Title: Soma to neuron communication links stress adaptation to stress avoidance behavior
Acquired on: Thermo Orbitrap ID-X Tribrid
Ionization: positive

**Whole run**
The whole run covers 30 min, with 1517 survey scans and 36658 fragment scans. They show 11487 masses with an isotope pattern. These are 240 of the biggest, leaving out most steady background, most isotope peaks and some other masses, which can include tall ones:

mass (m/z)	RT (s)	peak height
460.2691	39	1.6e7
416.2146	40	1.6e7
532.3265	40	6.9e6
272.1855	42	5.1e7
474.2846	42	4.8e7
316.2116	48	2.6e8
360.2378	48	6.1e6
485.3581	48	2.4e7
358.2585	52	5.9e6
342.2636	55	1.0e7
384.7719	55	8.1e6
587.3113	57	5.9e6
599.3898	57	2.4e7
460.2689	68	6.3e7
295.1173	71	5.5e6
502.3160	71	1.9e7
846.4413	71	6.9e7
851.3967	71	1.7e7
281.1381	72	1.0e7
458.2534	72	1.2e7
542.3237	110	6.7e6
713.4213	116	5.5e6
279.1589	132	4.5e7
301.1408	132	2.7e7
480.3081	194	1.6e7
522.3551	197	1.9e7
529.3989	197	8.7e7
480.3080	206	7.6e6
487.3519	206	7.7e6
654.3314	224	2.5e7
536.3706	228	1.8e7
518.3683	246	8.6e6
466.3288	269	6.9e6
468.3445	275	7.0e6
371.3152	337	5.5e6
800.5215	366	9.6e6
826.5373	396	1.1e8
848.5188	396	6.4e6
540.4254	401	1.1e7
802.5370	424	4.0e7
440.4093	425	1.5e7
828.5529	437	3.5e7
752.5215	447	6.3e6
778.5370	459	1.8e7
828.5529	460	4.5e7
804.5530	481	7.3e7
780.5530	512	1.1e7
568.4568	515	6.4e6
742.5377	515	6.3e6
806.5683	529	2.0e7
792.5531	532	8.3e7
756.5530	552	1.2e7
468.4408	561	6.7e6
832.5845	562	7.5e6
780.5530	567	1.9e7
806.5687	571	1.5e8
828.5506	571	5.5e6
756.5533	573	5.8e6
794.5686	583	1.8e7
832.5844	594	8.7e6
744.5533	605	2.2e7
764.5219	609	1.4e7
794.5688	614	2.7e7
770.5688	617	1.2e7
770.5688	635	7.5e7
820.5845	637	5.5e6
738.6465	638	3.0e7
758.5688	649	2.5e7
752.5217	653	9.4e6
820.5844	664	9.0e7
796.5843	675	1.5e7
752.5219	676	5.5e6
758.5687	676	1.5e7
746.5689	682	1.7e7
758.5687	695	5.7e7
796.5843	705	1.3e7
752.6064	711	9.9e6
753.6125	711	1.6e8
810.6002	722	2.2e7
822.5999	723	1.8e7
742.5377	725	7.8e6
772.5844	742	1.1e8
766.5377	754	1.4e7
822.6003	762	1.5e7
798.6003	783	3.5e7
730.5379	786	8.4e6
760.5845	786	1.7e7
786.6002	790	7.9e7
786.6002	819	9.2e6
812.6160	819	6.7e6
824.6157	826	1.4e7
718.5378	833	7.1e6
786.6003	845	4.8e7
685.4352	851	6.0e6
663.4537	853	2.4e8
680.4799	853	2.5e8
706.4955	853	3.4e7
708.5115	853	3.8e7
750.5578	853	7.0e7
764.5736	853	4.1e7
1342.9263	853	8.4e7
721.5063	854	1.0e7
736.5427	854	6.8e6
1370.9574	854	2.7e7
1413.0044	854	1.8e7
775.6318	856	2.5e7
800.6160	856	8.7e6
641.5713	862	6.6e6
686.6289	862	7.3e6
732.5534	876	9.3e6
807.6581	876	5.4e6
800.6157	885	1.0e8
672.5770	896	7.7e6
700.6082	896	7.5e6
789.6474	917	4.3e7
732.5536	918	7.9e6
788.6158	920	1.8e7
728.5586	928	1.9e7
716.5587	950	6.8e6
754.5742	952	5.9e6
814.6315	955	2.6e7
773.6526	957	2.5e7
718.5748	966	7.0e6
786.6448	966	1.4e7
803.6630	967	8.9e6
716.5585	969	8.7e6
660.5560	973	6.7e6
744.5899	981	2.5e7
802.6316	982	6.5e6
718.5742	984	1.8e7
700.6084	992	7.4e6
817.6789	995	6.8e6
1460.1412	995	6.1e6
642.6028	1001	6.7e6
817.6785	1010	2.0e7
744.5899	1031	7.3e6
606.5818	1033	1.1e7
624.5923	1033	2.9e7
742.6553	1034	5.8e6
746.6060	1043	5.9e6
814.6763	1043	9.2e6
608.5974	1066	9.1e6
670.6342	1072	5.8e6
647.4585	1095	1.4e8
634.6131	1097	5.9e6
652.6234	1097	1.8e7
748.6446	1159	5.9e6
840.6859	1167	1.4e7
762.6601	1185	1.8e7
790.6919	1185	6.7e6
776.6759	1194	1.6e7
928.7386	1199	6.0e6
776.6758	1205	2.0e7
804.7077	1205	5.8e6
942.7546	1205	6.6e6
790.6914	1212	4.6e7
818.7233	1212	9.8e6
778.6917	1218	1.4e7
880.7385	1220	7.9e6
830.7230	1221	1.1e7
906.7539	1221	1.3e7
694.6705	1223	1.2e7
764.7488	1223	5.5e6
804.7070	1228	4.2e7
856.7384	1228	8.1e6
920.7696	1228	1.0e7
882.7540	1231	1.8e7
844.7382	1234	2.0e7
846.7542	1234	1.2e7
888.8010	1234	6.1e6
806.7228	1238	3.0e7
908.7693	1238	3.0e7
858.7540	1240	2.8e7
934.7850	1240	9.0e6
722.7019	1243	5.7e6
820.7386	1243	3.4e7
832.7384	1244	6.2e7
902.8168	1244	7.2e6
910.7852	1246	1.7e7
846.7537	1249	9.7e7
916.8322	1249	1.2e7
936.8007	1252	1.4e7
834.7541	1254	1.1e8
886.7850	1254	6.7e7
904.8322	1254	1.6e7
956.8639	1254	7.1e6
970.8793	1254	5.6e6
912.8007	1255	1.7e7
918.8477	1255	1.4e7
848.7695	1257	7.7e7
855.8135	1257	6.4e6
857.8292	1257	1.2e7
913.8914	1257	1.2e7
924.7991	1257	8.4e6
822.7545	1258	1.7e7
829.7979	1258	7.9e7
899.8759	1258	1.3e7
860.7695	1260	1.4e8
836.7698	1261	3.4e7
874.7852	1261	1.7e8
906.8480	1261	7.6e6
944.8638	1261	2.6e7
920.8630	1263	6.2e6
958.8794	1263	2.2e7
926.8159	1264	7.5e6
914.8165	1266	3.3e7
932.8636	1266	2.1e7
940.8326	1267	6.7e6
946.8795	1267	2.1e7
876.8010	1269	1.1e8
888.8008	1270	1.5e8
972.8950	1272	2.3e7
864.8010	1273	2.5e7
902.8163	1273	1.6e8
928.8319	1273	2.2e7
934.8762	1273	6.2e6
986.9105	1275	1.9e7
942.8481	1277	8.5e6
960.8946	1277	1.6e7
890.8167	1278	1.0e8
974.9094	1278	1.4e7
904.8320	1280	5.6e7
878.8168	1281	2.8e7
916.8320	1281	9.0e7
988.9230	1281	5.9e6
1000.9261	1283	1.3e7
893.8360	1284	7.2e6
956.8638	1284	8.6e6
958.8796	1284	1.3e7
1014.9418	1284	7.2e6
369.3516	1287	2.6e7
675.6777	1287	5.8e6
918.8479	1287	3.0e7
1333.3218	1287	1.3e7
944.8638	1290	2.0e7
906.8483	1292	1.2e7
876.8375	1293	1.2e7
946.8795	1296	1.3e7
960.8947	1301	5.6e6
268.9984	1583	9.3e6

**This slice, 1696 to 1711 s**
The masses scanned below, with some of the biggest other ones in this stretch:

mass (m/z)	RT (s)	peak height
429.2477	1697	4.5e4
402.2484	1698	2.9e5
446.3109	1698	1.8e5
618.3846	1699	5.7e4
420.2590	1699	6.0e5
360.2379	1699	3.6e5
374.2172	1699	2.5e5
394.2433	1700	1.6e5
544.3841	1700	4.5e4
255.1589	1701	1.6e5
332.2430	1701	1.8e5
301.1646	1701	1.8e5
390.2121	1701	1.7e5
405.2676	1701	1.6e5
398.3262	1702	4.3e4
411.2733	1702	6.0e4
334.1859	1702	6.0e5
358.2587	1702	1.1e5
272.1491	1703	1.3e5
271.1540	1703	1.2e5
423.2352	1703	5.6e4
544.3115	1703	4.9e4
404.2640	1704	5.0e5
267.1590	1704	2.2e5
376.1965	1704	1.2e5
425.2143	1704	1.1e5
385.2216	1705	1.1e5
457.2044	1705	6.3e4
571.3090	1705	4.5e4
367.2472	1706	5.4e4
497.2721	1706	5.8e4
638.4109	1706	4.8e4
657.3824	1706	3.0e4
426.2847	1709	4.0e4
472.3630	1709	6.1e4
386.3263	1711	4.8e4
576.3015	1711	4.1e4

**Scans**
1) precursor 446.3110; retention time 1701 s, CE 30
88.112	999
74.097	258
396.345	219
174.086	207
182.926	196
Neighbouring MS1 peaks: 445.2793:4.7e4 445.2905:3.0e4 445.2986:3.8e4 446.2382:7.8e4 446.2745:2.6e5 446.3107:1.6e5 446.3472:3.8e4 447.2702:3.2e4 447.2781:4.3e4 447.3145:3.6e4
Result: Fragments with one fitting formula: 88.112 C5H14N+, 74.097 C4H12N+. Formula candidates: C23H44NO7+ 0.55. The spectrum may be mixed.

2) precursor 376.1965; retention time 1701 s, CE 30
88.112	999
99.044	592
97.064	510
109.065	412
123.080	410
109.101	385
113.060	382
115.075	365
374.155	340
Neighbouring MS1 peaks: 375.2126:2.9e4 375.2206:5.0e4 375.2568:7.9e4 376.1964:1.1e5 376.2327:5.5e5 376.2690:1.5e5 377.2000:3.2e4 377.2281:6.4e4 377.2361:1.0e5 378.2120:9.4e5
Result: Best ion formula, uncertain: C17H30NO8+. The spectrum may be mixed.
Fragment ions: 123.080: C8H11O+; 115.075: C6H11O2+; 113.060: C6H9O2+; 109.101: C8H13+; 109.065: C7H9O+; 99.044: C5H7O2+; 97.064: C6H9O+

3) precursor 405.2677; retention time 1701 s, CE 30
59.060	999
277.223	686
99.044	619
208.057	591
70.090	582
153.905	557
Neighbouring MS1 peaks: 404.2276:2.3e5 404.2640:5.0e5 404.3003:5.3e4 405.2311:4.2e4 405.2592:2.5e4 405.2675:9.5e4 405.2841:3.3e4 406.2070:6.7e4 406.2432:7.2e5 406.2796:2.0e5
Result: Best ion formula, uncertain: C20H38NO7+. The selected precursor is its M+1 isotope peak. The spectrum may be mixed.

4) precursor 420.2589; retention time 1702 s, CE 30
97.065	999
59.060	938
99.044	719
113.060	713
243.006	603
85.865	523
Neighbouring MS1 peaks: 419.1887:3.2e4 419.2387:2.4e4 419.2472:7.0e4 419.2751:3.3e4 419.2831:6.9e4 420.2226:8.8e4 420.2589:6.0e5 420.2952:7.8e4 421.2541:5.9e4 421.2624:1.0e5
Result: C20H38NO8+; most likely C20H34O8 as [M+NH4]+. No structure assigned. A better scan would help confirm this.
Fragment ions: 113.060: C6H9O2+; 99.044: C5H7O2+; 97.065: C6H9O+

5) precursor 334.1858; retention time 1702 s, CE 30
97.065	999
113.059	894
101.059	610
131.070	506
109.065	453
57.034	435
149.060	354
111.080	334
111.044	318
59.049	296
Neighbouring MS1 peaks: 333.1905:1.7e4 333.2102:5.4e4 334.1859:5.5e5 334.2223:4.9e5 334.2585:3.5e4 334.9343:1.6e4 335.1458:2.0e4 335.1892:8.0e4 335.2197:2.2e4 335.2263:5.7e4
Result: C15H28NO7+; most likely C15H24O7 as [M+NH4]+. No structure assigned. The spectrum may be mixed.
Fragment ions: 149.060: C9H9O2+; 131.070: C6H11O3+; 113.059: C6H9O2+; 111.080: C7H11O+; 111.044: C6H7O2+; 109.065: C7H9O+; 101.059: C5H9O2+; 97.065: C6H9O+; 59.049: C3H7O+; 57.034: C3H5O+

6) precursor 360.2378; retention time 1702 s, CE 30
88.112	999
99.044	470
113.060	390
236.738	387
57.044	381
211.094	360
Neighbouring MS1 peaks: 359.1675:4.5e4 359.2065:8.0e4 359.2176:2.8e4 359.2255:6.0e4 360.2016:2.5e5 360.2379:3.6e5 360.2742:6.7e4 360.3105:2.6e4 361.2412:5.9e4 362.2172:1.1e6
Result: Best ion formula, uncertain: C18H34NO6+. The spectrum may be mixed.
Fragment ions: 113.060: C6H9O2+; 99.044: C5H7O2+; 88.112: C5H14N+

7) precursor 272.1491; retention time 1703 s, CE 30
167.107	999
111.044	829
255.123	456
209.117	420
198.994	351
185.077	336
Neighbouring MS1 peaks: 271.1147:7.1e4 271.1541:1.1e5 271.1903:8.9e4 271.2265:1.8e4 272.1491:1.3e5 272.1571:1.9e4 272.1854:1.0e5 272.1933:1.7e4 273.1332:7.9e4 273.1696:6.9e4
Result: Best ion formula, uncertain: C13H22NO5+. The spectrum may be mixed.
Fragment ions: 255.123: C13H19O5+; 209.117: C12H17O3+; 167.107: C10H15O2+; 111.044: C6H7O2+

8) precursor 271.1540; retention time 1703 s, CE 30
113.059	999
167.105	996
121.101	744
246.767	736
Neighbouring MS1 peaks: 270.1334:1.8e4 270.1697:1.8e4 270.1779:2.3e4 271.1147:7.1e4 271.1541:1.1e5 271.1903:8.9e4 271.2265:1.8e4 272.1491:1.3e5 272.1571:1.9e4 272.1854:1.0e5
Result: Best ion formula, uncertain: C14H23O5+. A better scan would help confirm this. The spectrum may be mixed.
Fragment ions: 167.105: C10H15O2+; 121.101: C9H13+; 113.059: C6H9O2+

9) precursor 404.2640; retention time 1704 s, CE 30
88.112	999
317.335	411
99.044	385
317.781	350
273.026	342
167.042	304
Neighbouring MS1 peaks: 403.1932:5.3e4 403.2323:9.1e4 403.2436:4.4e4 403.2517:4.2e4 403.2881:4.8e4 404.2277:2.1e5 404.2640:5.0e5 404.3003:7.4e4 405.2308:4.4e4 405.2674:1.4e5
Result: Best ion formula, uncertain: C20H38NO7+. A better scan would help confirm this.
Fragment ions: 99.044: C5H7O2+; 88.112: C5H14N+

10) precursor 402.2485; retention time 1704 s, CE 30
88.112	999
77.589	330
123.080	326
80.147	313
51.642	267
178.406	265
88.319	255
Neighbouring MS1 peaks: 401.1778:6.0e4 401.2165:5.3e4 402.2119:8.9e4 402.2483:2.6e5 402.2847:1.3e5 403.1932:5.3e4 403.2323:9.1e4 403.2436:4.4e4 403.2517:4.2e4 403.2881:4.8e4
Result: Best ion formula, uncertain: C20H36NO7+. A better scan would help confirm this. Some main peaks are unassigned, so the spectrum may be mixed. The spectrum may be mixed.

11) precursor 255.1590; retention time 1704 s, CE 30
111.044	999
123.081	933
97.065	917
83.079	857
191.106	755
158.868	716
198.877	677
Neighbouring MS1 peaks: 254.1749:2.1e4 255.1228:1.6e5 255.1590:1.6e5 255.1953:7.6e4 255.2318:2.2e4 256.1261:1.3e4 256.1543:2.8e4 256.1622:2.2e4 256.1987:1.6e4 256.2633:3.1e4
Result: Best ion formula, uncertain: C14H23O4+. The spectrum may be mixed.
Fragment ions: 191.106: C12H15O2+; 123.081: C8H11O+; 111.044: C6H7O2+; 97.065: C6H9O+

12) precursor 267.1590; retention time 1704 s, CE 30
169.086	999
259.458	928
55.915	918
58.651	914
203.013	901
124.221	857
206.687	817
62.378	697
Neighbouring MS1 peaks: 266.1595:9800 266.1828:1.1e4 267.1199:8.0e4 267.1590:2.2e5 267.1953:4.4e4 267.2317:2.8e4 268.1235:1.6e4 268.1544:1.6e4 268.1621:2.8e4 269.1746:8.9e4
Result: Best ion formula, uncertain: C15H23O4+. Some main peaks are unassigned, so the spectrum may be mixed.

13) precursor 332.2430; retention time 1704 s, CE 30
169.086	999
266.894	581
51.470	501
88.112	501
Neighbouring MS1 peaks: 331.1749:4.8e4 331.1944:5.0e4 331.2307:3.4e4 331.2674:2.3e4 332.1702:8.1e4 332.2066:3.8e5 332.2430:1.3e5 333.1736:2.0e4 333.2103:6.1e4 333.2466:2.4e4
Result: Best ion formula, uncertain: C17H34NO5+. The spectrum may be mixed.
Fragment ions: 169.086: C9H13O3+; 88.112: C5H14N+

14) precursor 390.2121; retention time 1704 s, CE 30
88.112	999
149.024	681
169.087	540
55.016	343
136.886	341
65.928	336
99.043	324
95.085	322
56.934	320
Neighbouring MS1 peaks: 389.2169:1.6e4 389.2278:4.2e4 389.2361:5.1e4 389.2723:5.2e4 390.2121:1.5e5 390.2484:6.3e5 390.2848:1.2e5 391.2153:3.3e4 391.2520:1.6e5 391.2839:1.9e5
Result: Best ion formula, uncertain: C18H32NO8+. A better scan would help confirm this. The spectrum may be mixed.
Fragment ions: 149.024: C8H5O3+; 99.043: C5H7O2+; 95.085: C7H11+; 88.112: C5H14N+

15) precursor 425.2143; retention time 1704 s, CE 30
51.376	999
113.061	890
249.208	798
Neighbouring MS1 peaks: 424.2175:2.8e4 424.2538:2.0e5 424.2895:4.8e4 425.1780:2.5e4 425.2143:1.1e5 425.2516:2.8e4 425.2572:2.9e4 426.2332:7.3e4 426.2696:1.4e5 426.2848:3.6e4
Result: Best ion formula, uncertain: C20H34NaO8+. Another ion of the same compound would help confirm this. The spectrum may be mixed.

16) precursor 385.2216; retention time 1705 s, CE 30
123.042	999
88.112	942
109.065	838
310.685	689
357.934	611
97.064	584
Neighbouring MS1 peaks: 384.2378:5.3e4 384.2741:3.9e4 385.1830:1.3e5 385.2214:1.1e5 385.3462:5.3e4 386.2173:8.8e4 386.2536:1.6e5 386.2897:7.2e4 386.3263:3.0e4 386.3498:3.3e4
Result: Best ion formula, uncertain: C20H33O7+. Another ion of the same compound would help confirm this. Some main peaks are unassigned, so the spectrum may be mixed. The spectrum may be mixed.

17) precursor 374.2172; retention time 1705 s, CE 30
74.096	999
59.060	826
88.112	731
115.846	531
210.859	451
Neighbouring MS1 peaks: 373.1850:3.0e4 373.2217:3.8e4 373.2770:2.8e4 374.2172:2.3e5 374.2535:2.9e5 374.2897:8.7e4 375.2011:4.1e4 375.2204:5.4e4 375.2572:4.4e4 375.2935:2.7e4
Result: Best ion formula, uncertain: C18H32NO7+. A better scan would help confirm this. Some main peaks are unassigned, so the spectrum may be mixed. The spectrum may be mixed.

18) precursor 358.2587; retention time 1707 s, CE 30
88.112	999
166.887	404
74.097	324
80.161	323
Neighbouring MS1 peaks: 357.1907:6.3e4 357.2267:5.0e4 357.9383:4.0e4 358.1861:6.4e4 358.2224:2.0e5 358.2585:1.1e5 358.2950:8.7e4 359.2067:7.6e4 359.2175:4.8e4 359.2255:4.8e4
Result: Best ion formula, uncertain: C19H36NO5+. The spectrum may be mixed.
Fragment ions: 88.112: C5H14N+; 74.097: C4H12N+

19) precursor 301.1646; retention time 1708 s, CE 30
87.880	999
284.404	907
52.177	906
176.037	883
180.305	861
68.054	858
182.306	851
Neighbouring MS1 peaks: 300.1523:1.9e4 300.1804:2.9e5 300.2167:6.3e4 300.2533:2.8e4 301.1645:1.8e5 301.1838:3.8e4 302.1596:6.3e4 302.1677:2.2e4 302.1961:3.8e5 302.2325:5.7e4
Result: Best ion formula, uncertain: C15H25O6+. Another ion of the same compound would help confirm this. Some main peaks are unassigned, so the spectrum may be mixed.

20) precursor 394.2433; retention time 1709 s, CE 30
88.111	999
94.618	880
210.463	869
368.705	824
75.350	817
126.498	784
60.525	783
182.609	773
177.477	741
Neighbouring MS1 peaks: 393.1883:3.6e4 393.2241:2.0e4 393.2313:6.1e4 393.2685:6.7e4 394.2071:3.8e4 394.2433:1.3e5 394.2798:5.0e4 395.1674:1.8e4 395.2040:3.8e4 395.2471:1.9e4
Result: Best ion formula, uncertain: C18H36NO8+. Another ion of the same compound would help confirm this. Some main peaks are unassigned, so the spectrum may be mixed.

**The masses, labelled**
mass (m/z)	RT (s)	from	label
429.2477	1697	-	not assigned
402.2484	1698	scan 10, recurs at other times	tentatively C20H36NO7+ (the spectrum may be mixed) (perhaps background, or a peak's tail)
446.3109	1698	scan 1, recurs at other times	not assigned (perhaps background, or a peak's tail)
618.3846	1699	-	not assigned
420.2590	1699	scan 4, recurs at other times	probably C20H34O8 [M+NH4]+ (perhaps background, or a peak's tail)
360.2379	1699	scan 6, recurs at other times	tentatively C18H34NO6+ (the spectrum may be mixed) (perhaps background, or a peak's tail)
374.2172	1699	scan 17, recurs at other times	tentatively C18H32NO7+ (the spectrum may be mixed) (perhaps background, or a peak's tail)
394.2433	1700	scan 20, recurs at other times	tentatively C18H36NO8+ (the spectrum may be mixed) (perhaps background, or a peak's tail)
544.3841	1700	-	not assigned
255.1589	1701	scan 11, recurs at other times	tentatively C14H23O4+ (the spectrum may be mixed) (perhaps background, or a peak's tail)
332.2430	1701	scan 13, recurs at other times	tentatively C17H34NO5+ (the spectrum may be mixed) (perhaps background, or a peak's tail)
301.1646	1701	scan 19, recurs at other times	tentatively C15H25O6+ (the spectrum may be mixed) (perhaps background, or a peak's tail)
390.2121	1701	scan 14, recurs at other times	tentatively C18H32NO8+ (the spectrum may be mixed) (perhaps background, or a peak's tail)
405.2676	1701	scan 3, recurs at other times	perhaps an isotope peak of C20H38NO7+ (perhaps background, or a peak's tail)
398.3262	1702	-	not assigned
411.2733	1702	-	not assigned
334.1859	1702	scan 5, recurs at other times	probably C15H24O7 [M+NH4]+ (the spectrum may be mixed) (perhaps background, or a peak's tail)
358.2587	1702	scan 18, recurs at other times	tentatively C19H36NO5+ (the spectrum may be mixed) (perhaps background, or a peak's tail)
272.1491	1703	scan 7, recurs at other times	tentatively C13H22NO5+ (the spectrum may be mixed) (perhaps background, or a peak's tail)
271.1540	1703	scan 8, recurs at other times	tentatively C14H23O5+ (the spectrum may be mixed) (perhaps background, or a peak's tail)
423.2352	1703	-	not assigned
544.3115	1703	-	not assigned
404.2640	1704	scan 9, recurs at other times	tentatively C20H38NO7+ (perhaps background, or a peak's tail)
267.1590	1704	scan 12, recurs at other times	tentatively C15H23O4+ (the spectrum may be mixed) (perhaps background, or a peak's tail)
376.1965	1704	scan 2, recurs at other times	tentatively C17H30NO8+ (the spectrum may be mixed) (perhaps background, or a peak's tail)
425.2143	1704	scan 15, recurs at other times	tentatively C20H34NaO8+ (the spectrum may be mixed) (perhaps background, or a peak's tail)
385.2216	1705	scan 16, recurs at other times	tentatively C20H33O7+ (the spectrum may be mixed) (perhaps background, or a peak's tail)
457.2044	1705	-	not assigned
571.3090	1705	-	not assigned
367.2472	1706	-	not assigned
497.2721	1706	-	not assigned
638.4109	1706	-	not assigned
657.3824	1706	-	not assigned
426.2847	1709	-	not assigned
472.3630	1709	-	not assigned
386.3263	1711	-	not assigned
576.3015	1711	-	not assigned